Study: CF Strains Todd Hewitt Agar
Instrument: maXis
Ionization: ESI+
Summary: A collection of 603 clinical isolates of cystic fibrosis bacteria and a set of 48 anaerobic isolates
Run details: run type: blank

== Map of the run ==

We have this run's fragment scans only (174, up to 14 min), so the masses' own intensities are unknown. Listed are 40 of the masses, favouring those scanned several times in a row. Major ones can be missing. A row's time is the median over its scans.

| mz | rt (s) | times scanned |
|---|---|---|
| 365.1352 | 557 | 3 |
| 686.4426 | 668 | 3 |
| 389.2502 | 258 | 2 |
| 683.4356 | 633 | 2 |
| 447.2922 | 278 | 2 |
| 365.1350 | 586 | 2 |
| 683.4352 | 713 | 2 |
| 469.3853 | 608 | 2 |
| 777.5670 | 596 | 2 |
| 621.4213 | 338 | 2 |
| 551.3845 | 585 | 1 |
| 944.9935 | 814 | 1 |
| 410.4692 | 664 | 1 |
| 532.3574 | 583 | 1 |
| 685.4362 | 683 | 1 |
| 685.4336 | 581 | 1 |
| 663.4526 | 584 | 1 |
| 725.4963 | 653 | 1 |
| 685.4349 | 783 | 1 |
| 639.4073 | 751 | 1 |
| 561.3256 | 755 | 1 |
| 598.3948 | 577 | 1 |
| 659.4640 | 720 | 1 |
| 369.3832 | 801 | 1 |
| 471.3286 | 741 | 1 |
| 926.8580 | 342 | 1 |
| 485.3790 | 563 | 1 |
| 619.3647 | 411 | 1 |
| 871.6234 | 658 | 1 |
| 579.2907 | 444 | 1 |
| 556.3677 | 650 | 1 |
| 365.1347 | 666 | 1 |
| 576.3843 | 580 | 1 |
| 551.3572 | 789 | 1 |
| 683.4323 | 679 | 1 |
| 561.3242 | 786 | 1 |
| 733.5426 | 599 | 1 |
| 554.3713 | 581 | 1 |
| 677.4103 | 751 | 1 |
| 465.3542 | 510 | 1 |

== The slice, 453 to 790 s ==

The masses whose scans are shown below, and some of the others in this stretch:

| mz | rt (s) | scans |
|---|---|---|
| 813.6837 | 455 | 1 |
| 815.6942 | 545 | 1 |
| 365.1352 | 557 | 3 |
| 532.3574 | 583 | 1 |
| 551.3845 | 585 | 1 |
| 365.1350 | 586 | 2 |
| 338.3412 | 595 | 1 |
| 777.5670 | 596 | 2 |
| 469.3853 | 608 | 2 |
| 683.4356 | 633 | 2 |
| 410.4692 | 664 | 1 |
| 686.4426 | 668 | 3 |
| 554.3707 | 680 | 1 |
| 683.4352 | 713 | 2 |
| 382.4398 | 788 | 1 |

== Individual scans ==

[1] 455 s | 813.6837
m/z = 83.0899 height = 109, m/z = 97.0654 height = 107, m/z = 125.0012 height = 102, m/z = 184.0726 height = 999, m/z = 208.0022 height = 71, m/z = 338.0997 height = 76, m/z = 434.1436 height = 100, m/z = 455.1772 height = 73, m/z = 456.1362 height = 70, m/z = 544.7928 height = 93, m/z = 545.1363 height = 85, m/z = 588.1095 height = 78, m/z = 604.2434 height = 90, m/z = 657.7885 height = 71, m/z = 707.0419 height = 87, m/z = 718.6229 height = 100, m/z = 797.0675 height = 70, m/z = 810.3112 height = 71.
Level 3: SM 42:2;O2 | C47H93N2O6P | [M+H]+. Sum composition; the individual chains are not resolved.
Fragment ions: 97.0654: C6H9O+; 184.0726: C5H15NO4P+; 718.6229: C45H85NO3P+

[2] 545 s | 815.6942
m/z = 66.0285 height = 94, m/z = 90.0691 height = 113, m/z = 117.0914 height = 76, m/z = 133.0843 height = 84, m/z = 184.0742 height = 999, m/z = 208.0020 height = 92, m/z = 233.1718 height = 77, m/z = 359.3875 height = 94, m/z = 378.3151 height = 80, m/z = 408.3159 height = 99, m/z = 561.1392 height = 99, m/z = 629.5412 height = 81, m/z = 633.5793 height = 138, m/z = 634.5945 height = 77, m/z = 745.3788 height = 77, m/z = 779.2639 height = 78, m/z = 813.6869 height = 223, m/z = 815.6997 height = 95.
Tentatively the lipid SM 42:1;O2 (C47H95N2O6P, [M+H]+).
Fragment ions: 117.0914: C6H13O2+; 634.5945: C44H76NO+; 815.6997: precursor

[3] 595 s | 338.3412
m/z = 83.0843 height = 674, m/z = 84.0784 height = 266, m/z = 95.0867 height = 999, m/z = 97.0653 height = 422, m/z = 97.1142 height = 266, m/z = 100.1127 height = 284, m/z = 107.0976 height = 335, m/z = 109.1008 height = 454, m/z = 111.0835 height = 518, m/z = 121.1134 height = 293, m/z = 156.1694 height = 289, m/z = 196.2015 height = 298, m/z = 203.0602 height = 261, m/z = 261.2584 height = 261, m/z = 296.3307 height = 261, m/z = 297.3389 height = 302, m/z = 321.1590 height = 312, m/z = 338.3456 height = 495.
Ion formula probably C22H44NO+. Some main peaks are unassigned, so the spectrum may be mixed.

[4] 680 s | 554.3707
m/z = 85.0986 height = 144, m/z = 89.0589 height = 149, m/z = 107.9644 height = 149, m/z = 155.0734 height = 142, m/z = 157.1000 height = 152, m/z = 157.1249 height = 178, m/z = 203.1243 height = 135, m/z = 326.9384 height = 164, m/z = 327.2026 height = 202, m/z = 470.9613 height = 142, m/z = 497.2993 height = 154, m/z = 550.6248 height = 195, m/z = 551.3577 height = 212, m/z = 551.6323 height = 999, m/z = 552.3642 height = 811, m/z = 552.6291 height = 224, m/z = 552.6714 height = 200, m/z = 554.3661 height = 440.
Low-mass fragments fit 89.0589 C4H9O2+.

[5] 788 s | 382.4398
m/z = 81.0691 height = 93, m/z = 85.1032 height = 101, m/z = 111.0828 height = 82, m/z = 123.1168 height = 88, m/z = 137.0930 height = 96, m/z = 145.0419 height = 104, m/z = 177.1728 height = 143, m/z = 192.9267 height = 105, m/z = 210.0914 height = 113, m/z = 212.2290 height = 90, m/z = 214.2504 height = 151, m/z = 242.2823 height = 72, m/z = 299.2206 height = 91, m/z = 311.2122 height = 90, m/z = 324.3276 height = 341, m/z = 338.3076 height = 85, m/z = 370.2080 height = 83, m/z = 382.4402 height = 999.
Ion formula probably C26H56N+.

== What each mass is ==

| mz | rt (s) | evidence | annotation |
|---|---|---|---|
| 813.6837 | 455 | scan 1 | SM 42:2;O2, C47H93N2O6P [M+H]+ |
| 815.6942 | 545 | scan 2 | tentatively SM 42:1;O2, C47H95N2O6P [M+H]+ |
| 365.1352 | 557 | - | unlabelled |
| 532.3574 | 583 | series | likely an ethoxylated polymer, in a series with steps of C2H4O |
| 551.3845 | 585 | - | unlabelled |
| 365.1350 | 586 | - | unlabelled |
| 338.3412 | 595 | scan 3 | tentatively C22H44NO+ (the spectrum may be mixed) |
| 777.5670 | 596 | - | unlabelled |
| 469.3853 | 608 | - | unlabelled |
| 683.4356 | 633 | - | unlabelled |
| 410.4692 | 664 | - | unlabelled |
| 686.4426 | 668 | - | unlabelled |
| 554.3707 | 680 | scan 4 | unlabelled |
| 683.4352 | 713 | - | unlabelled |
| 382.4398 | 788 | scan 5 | tentatively C26H56N+ |